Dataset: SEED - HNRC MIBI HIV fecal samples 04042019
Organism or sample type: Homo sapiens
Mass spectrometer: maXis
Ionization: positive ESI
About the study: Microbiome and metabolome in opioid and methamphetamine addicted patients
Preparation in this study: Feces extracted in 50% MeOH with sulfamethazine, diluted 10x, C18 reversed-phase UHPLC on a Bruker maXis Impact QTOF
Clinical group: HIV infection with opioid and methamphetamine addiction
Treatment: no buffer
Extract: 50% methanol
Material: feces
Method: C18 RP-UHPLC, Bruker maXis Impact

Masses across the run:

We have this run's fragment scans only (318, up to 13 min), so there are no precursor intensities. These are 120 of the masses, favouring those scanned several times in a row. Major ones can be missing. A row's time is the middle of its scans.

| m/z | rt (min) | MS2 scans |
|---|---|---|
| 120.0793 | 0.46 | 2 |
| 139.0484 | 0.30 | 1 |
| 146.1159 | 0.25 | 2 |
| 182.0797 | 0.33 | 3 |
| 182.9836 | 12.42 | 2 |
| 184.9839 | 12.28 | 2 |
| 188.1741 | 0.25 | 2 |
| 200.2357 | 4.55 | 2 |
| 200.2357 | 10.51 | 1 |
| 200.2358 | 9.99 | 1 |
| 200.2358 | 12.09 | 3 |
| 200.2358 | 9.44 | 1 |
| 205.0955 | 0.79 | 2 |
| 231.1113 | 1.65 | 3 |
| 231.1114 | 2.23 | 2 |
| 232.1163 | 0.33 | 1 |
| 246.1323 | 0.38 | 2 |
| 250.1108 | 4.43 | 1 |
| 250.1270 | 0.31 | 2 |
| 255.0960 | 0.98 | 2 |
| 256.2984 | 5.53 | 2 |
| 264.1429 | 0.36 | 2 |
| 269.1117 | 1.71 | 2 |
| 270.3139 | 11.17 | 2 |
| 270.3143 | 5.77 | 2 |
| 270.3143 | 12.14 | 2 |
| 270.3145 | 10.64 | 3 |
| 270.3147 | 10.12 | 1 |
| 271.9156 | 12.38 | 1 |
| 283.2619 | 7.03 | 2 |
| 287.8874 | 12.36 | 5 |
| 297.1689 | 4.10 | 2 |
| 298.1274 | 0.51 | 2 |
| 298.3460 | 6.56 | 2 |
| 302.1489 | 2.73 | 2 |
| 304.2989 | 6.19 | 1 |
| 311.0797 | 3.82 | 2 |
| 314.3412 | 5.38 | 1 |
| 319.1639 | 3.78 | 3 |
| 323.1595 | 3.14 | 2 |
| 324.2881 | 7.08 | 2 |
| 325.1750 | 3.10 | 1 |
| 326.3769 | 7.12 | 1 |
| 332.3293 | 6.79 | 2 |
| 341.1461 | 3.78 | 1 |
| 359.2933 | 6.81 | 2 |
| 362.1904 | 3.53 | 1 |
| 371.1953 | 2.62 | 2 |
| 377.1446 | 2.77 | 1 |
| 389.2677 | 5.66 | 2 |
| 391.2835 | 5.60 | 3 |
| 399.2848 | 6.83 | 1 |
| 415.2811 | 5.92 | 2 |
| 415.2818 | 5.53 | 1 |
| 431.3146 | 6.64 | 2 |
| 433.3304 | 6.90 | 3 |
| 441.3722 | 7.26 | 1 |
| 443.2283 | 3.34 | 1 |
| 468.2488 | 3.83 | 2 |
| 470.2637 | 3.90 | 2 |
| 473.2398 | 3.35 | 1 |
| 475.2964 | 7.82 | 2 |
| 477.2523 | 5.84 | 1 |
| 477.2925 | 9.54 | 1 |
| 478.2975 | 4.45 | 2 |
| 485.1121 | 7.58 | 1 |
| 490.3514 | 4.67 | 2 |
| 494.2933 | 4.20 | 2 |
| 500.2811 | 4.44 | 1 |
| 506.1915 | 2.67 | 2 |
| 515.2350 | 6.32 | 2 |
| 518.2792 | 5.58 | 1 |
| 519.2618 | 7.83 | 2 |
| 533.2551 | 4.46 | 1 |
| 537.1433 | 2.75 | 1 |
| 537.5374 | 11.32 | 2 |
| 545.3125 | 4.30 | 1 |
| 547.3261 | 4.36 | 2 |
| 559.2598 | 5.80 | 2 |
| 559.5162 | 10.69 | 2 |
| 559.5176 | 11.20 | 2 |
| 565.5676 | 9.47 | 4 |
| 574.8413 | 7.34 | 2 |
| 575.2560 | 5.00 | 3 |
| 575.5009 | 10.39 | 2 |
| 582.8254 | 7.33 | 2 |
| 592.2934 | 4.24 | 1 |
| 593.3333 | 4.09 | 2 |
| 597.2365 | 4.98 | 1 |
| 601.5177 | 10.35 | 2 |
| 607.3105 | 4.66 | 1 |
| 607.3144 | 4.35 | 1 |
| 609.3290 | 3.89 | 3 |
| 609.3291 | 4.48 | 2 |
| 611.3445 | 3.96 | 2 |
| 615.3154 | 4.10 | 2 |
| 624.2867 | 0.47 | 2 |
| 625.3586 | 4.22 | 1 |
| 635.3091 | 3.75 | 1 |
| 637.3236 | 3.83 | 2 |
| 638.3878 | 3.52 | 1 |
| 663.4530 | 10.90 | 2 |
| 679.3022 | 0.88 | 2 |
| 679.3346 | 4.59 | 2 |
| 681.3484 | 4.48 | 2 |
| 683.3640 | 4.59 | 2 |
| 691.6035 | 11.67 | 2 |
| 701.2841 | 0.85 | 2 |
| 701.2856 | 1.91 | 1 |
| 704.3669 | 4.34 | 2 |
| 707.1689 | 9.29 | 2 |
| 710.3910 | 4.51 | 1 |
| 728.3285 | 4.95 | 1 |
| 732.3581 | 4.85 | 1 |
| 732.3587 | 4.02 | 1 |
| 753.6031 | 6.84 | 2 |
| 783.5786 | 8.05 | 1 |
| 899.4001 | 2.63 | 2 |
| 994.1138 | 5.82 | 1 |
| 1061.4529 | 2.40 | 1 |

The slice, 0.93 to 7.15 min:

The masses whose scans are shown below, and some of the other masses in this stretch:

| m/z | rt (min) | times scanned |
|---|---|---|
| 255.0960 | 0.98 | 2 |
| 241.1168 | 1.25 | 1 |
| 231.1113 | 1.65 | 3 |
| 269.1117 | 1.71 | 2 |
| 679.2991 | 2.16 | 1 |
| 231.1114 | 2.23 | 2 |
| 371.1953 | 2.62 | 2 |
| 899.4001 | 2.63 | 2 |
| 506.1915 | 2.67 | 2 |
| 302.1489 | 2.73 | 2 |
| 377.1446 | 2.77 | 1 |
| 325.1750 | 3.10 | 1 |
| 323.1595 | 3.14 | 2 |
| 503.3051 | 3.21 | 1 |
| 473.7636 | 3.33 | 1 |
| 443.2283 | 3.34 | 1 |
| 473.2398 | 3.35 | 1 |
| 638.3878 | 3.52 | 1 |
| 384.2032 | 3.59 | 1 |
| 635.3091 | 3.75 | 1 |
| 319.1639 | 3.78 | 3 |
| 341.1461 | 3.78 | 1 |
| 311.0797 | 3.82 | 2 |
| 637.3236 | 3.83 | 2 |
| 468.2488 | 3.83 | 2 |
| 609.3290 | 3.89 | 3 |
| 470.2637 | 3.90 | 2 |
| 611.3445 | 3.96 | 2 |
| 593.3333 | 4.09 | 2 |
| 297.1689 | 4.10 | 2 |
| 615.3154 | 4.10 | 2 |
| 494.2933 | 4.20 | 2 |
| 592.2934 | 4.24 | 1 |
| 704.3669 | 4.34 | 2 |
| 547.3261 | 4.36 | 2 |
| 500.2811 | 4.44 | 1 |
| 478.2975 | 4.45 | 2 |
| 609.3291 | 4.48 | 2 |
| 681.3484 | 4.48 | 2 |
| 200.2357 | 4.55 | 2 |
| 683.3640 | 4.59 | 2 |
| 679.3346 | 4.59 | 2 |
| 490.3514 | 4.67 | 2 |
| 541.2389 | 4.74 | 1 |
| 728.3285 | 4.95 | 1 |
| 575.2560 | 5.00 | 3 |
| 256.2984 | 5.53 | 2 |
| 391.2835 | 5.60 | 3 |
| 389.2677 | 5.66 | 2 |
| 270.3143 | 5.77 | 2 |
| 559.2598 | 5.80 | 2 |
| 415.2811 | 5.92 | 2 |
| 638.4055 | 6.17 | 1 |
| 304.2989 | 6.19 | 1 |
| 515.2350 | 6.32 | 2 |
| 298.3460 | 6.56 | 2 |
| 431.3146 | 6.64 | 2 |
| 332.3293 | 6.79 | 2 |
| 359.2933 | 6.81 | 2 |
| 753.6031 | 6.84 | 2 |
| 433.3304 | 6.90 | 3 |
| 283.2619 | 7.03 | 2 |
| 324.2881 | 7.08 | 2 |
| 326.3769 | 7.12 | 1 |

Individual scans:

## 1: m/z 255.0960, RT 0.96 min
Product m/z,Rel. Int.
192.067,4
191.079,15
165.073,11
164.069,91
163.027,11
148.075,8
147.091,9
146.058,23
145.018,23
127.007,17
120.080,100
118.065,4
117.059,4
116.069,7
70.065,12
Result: The ion is C11H15N2O5+. Estimated probability 0.98.
Peaks:
  191.079 C10H11N2O2+ (loss of CH2O2 + H2O)
  164.069 C9H10NO2+ (loss of C2H5NO3)
  148.075 C9H10NO+ (loss of C2H5NO4)
  147.091 C9H11N2+ (loss of C2H4O5)
  146.058 C9H8NO+ (loss of C2H7NO4)
  120.080 C8H10N+ (loss of C3H5NO5)
  118.065 C8H8N+ (loss of C3H7NO5)
  116.069 C5H10NO2+ (loss of C6H5NO3)
  70.065 C4H8N+ (loss of C7H7NO5)

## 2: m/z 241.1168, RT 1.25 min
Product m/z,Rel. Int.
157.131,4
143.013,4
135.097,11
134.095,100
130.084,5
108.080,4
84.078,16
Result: Low-mass fragments fit 134.095 C9H12N+. Tentative formulas, best first: C11H17N2O4+ 0.28.

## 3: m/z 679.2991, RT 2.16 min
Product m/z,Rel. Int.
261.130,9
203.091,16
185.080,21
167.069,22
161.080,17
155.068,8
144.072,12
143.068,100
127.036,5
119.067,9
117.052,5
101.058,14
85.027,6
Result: Ion formula probably C27H51O19+. A better scan would help confirm this. Estimated probability 0.70.
Peaks:
  261.130 C12H21O6+
  185.080 C9H13O4+
  167.069 C9H11O3+
  161.080 C7H13O4+
  155.068 C8H11O3+
  143.068 C7H11O3+
  101.058 C5H9O2+
  85.027 C4H5O2+

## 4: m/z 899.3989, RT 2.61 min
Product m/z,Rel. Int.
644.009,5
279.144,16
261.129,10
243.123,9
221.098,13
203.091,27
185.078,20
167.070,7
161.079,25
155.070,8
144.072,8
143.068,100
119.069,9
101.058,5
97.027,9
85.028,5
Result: Low-mass fragments fit 119.069 C5H11O3+, 85.028 C4H5O2+.

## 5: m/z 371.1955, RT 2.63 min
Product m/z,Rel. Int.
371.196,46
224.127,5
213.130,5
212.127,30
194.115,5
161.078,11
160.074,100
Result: Ion C21H27N2O4+, likely [M+H]+ of C21H26N2O4; structure open. Estimated probability 0.99. Likely class: Yohimbine alkaloids.
Peaks:
  371.196 C21H27N2O4+ (precursor)
  224.127 C12H18NO3+ (loss of C9H9NO)
  212.127 C11H18NO3+ (loss of C10H9NO)
  194.115 C11H16NO2+ (loss of C10H11NO2)
  160.074 C10H10NO+
Structure candidates for C21H26N2O4 [M+H]+, most likely first:
  COC(=O)C1C(O)CCC2CN3CCc4c([nH]c5ccc(O)cc45)C3CC21 (0.06)
  COC(=O)C1C(O)CCC2CN3CCc4c(n(O)c5ccccc45)C3CC21 (0.04)
  something else (0.90)

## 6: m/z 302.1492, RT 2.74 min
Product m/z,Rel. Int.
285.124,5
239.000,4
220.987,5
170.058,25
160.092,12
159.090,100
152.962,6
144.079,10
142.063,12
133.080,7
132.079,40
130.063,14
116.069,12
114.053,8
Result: Likely trp-pro, NC(Cc1c[nH]c2ccccc12)C(=O)N1CCCC1C(=O)O or a close isomer (C16H19N3O3, [M+H]+). Estimated probability 0.84. Likely class: Carboxylic acids and derivatives.
Peaks:
  170.058 C11H8NO+ (loss of C5H12N2O2)
  159.090 C10H11N2+ (loss of C6H9NO3)
  144.079 C10H10N+ (loss of C6H10N2O3)
  142.063 C10H8N+ (loss of C6H12N2O3)
  132.079 C9H10N+ (loss of C7H10N2O3)
  130.063 C9H8N+ (loss of C7H12N2O3)
  116.069 C5H10NO2+ (loss of C11H10N2O)
  114.053 C5H8NO2+ (loss of C11H12N2O)

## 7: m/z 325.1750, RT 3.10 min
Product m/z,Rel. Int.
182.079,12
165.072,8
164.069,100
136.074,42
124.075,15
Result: Ion formula probably C16H25N2O5+. The call may need more than this one scan. Estimated probability 0.72.
Peaks:
  182.079 C9H12NO3+ (loss of C7H13NO2)
  164.069 C9H10NO2+ (loss of C7H15NO3)
  136.074 C8H10NO+ (loss of C8H15NO4)
  124.075 C7H10NO+

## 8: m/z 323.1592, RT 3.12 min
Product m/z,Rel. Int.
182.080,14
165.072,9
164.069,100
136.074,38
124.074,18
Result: Ion formula probably C16H23N2O5+. Estimated probability 0.51.
Peaks:
  182.080 C9H12NO3+ (loss of C7H11NO2)
  164.069 C9H10NO2+ (loss of C7H13NO3)
  136.074 C8H10NO+ (loss of C8H13NO4)
  124.074 C7H10NO+ (loss of C9H13NO4)

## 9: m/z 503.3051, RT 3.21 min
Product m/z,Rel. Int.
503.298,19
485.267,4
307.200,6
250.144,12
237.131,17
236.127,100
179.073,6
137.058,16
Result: The ion is C22H47O12+. A better scan would help confirm this.

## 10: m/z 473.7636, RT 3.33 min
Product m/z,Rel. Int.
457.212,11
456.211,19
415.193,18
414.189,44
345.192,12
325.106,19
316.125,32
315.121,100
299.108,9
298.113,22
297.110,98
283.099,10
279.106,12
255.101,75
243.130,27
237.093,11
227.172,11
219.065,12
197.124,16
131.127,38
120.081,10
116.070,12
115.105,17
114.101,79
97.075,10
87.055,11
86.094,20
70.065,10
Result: Low-mass fragments fit 131.127 C5H15N4+, 116.070 C5H10NO2+, 97.075 C5H9N2+, 87.055 C3H7N2O+, 70.065 C4H8N+.

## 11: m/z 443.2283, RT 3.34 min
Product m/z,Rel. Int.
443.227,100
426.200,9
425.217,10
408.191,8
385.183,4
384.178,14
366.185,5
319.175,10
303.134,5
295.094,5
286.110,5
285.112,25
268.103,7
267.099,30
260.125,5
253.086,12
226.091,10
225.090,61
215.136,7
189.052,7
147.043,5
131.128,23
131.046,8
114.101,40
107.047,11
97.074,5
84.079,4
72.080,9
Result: Ion C23H31N4O5+, likely [M+H]+ of C23H30N4O5; structure open. Estimated probability 0.89.
Peaks:
  443.227 C23H31N4O5+ (precursor)
  426.200 C23H28N3O5+ (loss of NH3)
  384.178 C22H26NO5+ (loss of CH5N3)
  303.134 C21H19O2+
  295.094 C18H15O4+ (loss of C5H16N4O)
  285.112 C20H15NO+•
  267.099 C17H15O3+ (loss of C6H16N4O2)
  260.125 C15H18NO3+ (loss of C8H13N3O2)
  225.090 C15H13O2+
  215.136 C10H19N2O3+
  189.052 C11H9O3+
  147.043 C9H7O2+
  131.128 C5H15N4+
  131.046 C7H5N3+•
  114.101 C5H12N3+
  107.047 C7H7O+
  84.079 C5H10N+
  72.080 C4H10N+

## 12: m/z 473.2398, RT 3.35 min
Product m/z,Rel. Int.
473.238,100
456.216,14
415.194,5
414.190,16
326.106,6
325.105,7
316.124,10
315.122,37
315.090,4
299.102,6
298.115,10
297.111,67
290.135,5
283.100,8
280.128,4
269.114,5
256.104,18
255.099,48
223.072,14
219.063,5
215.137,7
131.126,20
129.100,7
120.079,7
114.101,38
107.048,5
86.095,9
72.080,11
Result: Ion formula probably C24H33N4O6+. The call may need more than this one scan. Estimated probability 0.56.
Peaks:
  473.238 C24H33N4O6+ (precursor)
  325.105 C19H17O5+ (loss of C5H16N4O)
  290.135 C16H20NO4+ (loss of C8H13N3O2)
  283.100 C11H15N4O5+ (loss of C13H18O)
  269.114 C17H17O3+
  255.099 C16H15O3+
  223.072 C15H11O2+
  215.137 C10H19N2O3+
  129.100 C6H13N2O+
  120.079 C8H10N+
  114.101 C5H12N3+
  107.048 C7H7O+
  86.095 C5H12N+
  72.080 C4H10N+
Structure candidates for C24H32N4O6 [M+H]+, most likely first:
  CC(C)C(NC(=O)C1CCCN1C(=O)C(Cc1ccccc1)NC(=O)C1CCC(=O)N1)C(=O)O (in silico) (0.11)
  something else (0.89)

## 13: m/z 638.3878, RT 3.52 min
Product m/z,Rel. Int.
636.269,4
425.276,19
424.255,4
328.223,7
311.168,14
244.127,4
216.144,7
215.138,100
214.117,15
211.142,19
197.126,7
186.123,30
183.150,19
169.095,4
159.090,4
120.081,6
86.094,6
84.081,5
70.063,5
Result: Ion C30H52N7O8+, likely [M+H]+ of C30H51N7O8; structure open. Estimated probability 0.90. Likely class: Polypeptides.
Peaks:
  425.276 C26H37N2O3+
  215.138 C10H19N2O3+
  214.117 C9H16N3O3+
  211.142 C11H19N2O2+
  197.126 C10H17N2O2+
  186.123 C8H16N3O2+
  169.095 C8H13N2O2+
  159.090 C10H11N2+
  70.063 C4H8N+

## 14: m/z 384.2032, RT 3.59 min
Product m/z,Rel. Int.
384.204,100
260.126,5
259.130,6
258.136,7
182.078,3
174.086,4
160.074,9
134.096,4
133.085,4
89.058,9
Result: Tentatively Prenoxdiazine, c1ccc(C(Cc2noc(CCN3CCCCC3)n2)c2ccccc2)cc1 (C23H27N3O, [M+Na]+). A better scan would help confirm this. Estimated probability 0.58.
Peaks:
  384.204 C23H27N3NaO+ (precursor)
  259.130 C17H18NNa+•
  182.078 C10H11N2Na+•
  174.086 C9H13NNaO+
  160.074 C10H10NO+
  134.096 C9H12N+
Structure candidates for C23H27N3O [M+Na]+, most likely first:
  Prenoxdiazine, c1ccc(C(Cc2noc(CCN3CCCCC3)n2)c2ccccc2)cc1 (0.58)
  something else (0.42)

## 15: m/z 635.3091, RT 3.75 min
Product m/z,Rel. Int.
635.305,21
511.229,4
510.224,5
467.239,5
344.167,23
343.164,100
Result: Ion formula probably C34H43N4O8+. A better scan would help confirm this. Estimated probability 0.67.
Peaks:
  635.305 C34H43N4O8+ (precursor)
  511.229 C29H35O8+ (loss of C5H8N4)
  510.224 C32H32NO5+
  343.164 C24H23O2+

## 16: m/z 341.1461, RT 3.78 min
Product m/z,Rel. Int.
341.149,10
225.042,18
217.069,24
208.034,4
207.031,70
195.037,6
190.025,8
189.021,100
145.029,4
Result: Ion formula probably C17H22N2NaO4+. A better scan would help confirm this.

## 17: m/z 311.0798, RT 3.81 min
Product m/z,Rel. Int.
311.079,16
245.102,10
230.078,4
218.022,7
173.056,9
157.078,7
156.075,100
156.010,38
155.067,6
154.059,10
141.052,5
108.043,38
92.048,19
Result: Likely Sulfadimethoxine, COc1cc(NS(=O)(=O)c2ccc(N)cc2)nc(OC)n1 (C12H14N4O4S, [M+H]+). Estimated probability 0.79.
Peaks:
  311.079 C12H15N4O4S+ (precursor)
  245.102 C12H13N4O2+ (loss of H2O2S)
  218.022 C6H8N3O4S+ (*S(=O)(=O)Nc1cc(OC)nc(OC)n1)
  156.075 C6H10N3O2+ (*Nc1cc(OC)nc(OC)n1)
  156.010 C6H6NO2S+ (*S(=O)(=O)c1ccc(N)cc1)
  154.059 C6H8N3O2+ (*Nc1cc(OC)nc(OC)n1)
  141.052 C7H9O3+ (loss of C5H6N4OS)
  108.043 C6H6NO+
  92.048 C6H6N+ (*c1ccc(N)cc1)
Structure candidates for C12H14N4O4S [M+H]+, most likely first:
  Sulfadimethoxine, COc1cc(NS(=O)(=O)c2ccc(N)cc2)nc(OC)n1 (0.79)
  sulphamoprine, COc1cc(OC)nc(NS(=O)(=O)c2ccc(N)cc2)n1 (0.09)
  Sulfadoxine, COc1ncnc(NS(=O)(=O)c2ccc(N)cc2)c1OC (0.05)
  something else (0.07)

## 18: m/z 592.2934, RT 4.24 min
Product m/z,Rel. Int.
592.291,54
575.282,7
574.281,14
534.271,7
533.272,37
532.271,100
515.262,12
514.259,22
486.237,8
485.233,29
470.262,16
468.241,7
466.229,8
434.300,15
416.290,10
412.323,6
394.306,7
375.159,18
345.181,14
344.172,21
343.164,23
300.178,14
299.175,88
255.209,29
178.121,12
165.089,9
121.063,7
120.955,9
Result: Best formula C31H47NO6P2 as [M+H]+; not identified further.
Peaks:
  592.291 C31H48NO6P2+ (precursor)
  574.281 C31H46NO5P2+ (loss of H2O)
  532.271 C29H44NO4P2+ (loss of C2H4O2)
  515.262 C26H45O6P2+ (loss of C5H3N)
  514.259 C29H42NO3P2+ (loss of C2H6O3)
  485.233 C28H39O3P2+ (loss of C3H9NO3)
  468.241 C24H40NO4P2+ (loss of C7H8O2)
  255.209 C19H27+
  178.121 C11H16NO+
  165.089 C10H13O2+
  121.063 C8H9O+

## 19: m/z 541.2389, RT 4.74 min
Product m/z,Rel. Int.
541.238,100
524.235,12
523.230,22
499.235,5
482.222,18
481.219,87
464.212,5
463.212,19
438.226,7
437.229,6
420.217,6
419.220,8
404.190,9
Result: Ion C28H38NaO9+, likely [M+Na]+ of C28H38O9; structure open. Estimated probability 0.98.
Peaks:
  541.238 C28H38NaO9+ (precursor)
  524.235 C28H37NaO8+•
  481.219 C28H33O7+
  437.229 C27H33O5+
  404.190 C24H29NaO4+•

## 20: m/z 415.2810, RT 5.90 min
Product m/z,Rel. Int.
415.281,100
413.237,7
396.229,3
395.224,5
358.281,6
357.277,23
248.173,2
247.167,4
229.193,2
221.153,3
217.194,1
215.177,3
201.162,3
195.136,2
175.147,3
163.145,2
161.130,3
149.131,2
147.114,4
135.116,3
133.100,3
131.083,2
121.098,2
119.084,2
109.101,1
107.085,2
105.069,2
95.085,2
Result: [M+Na]+ of C24H40O4: ChenoDeoxyCholic acid, CC(CCC(=O)O)C1CCC2C3C(O)CC4CC(O)CCC4(C)C3CCC12C, or an isomer much like it. Estimated probability 0.94. Likely class: Steroids and steroid derivatives.
Peaks:
  415.281 C24H40NaO4+ (precursor)
  357.277 C24H37O2+
  247.167 C16H23O2+ (loss of C8H17NaO2)
  229.193 C17H25+ (loss of C7H15NaO4)
  221.153 C14H21O2+ (loss of C10H19NaO2)
  217.194 C16H25+ (loss of C8H15NaO4)
  215.177 C16H23+
  201.162 C15H21+
  195.136 C12H19O2+
  175.147 C13H19+
  163.145 C12H19+
  161.130 C12H17+
  149.131 C11H17+
  135.116 C10H15+
  133.100 C10H13+
  131.083 C10H11+
  119.084 C9H11+
  109.101 C8H13+
  107.085 C8H11+
  105.069 C8H9+
  95.085 C7H11+

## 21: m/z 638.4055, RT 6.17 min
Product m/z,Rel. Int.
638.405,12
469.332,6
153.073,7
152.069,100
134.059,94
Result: Ion C38H56NO7+, likely [M+H]+ of C38H55NO7; structure open. Estimated probability 0.98. Likely class: Prenol lipids.
Peaks:
  638.405 C38H56NO7+ (precursor)
  152.069 C8H10NO2+
  134.059 C8H8NO+
Structure candidates for C38H55NO7 [M+H]+, most likely first:
  CNc1ccccc1C(=O)OC1CC2(C)C(O)CC3(C)C(C(=O)CC4C5(C)CCC(O)C(C)(CO)C5CCC43C)C2CC1(C)C=O (0.44)
  CNc1ccccc1C(=O)OC1CC2(C)C(O)CC3(C)C4(C)CCC5C(C)(CO)C(O)CCC5(C)C4CC4OC43C2CC1(C)C=O (0.18)
  something else (0.38)

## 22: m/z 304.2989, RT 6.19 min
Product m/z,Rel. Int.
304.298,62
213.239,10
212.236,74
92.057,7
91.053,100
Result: [M]+ of C21H38N: Benzododecinium, CCCCCCCCCCCC[N+](C)(C)Cc1ccccc1, or an isomer much like it. Estimated probability 0.96. Likely class: Benzene and substituted derivatives.
Peaks:
  304.298 C21H38N+ (precursor)
  212.236 C14H30N+ (loss of C7H8)
  91.053 C7H7+

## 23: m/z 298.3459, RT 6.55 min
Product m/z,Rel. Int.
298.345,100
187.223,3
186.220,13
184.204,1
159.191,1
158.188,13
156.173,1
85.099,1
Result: The ion is C20H44N+. Estimated probability 1.00. Likely class: Organonitrogen compounds.
Peaks:
  298.345 C20H44N+ (precursor)
  186.220 C12H28N+ (loss of C8H16)
  184.204 C12H26N+ (loss of C8H18)
  158.188 C10H24N+ (loss of C10H20)
  156.173 C10H22N+ (loss of C10H22)

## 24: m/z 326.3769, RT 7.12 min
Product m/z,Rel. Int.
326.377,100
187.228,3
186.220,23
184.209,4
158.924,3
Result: The ion is C22H48N+. Estimated probability 1.00. Likely class: Organonitrogen compounds.
Peaks:
  326.377 C22H48N+ (precursor)
  186.220 C12H28N+ (loss of C10H20)

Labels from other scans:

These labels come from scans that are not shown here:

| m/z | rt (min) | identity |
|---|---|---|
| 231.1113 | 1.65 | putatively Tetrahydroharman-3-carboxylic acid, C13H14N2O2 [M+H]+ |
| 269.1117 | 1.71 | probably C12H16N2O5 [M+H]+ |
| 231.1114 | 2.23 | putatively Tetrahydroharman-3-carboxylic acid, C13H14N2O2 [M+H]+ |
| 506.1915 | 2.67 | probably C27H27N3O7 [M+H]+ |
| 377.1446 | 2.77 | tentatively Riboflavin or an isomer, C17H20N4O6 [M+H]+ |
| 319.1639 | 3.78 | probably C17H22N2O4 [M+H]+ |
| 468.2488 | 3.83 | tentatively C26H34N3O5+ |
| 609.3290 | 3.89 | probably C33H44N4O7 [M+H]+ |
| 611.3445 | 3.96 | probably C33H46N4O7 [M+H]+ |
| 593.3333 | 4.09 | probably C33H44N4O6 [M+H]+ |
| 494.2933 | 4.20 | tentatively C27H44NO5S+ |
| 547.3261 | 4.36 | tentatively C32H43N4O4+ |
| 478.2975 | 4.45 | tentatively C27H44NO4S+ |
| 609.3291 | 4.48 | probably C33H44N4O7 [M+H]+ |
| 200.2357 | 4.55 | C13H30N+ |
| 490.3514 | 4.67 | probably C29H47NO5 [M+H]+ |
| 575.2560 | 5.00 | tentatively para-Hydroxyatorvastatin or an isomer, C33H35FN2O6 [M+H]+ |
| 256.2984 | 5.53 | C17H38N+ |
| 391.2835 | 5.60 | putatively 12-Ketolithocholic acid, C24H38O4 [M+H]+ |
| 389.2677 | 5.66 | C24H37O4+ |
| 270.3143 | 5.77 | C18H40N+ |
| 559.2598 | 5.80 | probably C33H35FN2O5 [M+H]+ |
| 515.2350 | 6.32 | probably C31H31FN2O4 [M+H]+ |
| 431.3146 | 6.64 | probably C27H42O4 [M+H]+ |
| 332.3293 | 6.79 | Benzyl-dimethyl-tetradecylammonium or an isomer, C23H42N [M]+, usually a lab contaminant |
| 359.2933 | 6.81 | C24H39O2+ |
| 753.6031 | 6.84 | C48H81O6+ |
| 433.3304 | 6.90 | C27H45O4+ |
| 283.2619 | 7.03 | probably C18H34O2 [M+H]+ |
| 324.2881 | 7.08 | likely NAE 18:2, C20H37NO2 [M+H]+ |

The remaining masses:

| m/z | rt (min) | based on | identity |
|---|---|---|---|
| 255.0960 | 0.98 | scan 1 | C11H15N2O5+ |
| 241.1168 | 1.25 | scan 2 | unassigned |
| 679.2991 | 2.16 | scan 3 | tentatively C27H51O19+ |
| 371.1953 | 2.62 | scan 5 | probably C21H26N2O4 [M+H]+ |
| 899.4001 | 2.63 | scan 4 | unassigned |
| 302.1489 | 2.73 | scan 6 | likely trp-pro or an isomer, C16H19N3O3 [M+H]+ |
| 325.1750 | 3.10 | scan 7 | tentatively C16H25N2O5+ |
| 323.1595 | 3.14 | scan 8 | tentatively C16H23N2O5+ |
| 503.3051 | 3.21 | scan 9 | probably C22H47O12+ |
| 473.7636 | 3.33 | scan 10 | unassigned |
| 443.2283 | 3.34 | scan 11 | probably C23H30N4O5 [M+H]+ |
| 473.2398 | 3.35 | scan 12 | tentatively C24H33N4O6+ |
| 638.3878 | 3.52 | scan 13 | probably C30H51N7O8 [M+H]+ |
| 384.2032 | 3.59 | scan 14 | tentatively Prenoxdiazine, C23H27N3O [M+Na]+ |
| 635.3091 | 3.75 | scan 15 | tentatively C34H43N4O8+ |
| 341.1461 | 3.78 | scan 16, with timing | probably [M+Na]+ of the molecule that gives 319.1639 (C17H22N2O4) |
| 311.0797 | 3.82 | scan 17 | likely Sulfadimethoxine, C12H14N4O4S [M+H]+, often an added standard |
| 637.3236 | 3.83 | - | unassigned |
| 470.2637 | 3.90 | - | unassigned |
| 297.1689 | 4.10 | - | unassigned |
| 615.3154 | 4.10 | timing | probably [M+Na]+ of the molecule that gives 593.3333 (C33H44N4O6) |
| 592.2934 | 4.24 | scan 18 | probably C31H47NO6P2 [M+H]+ |
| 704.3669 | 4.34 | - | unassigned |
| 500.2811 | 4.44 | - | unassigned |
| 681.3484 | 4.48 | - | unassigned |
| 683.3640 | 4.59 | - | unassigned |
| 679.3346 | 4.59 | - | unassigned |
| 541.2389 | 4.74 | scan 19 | probably C28H38O9 [M+Na]+ |
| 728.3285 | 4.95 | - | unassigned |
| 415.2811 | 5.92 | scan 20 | ChenoDeoxyCholic acid or an isomer, C24H40O4 [M+Na]+ |
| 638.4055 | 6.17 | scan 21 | probably C38H55NO7 [M+H]+ |
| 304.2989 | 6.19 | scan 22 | Benzododecinium or an isomer, C21H38N [M]+, usually a lab contaminant |
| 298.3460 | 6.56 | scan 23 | C20H44N+ |
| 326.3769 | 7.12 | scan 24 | C22H48N+ |

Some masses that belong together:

- At 3.78 min, 2 masses probably come from one molecule, C17H22N2O4: 319.1639 [M+H]+ and 341.1461 [M+Na]+.
- At 4.09 min, 2 masses probably come from one molecule, C33H44N4O6: 593.3333 [M+H]+ and 615.3154 [M+Na]+.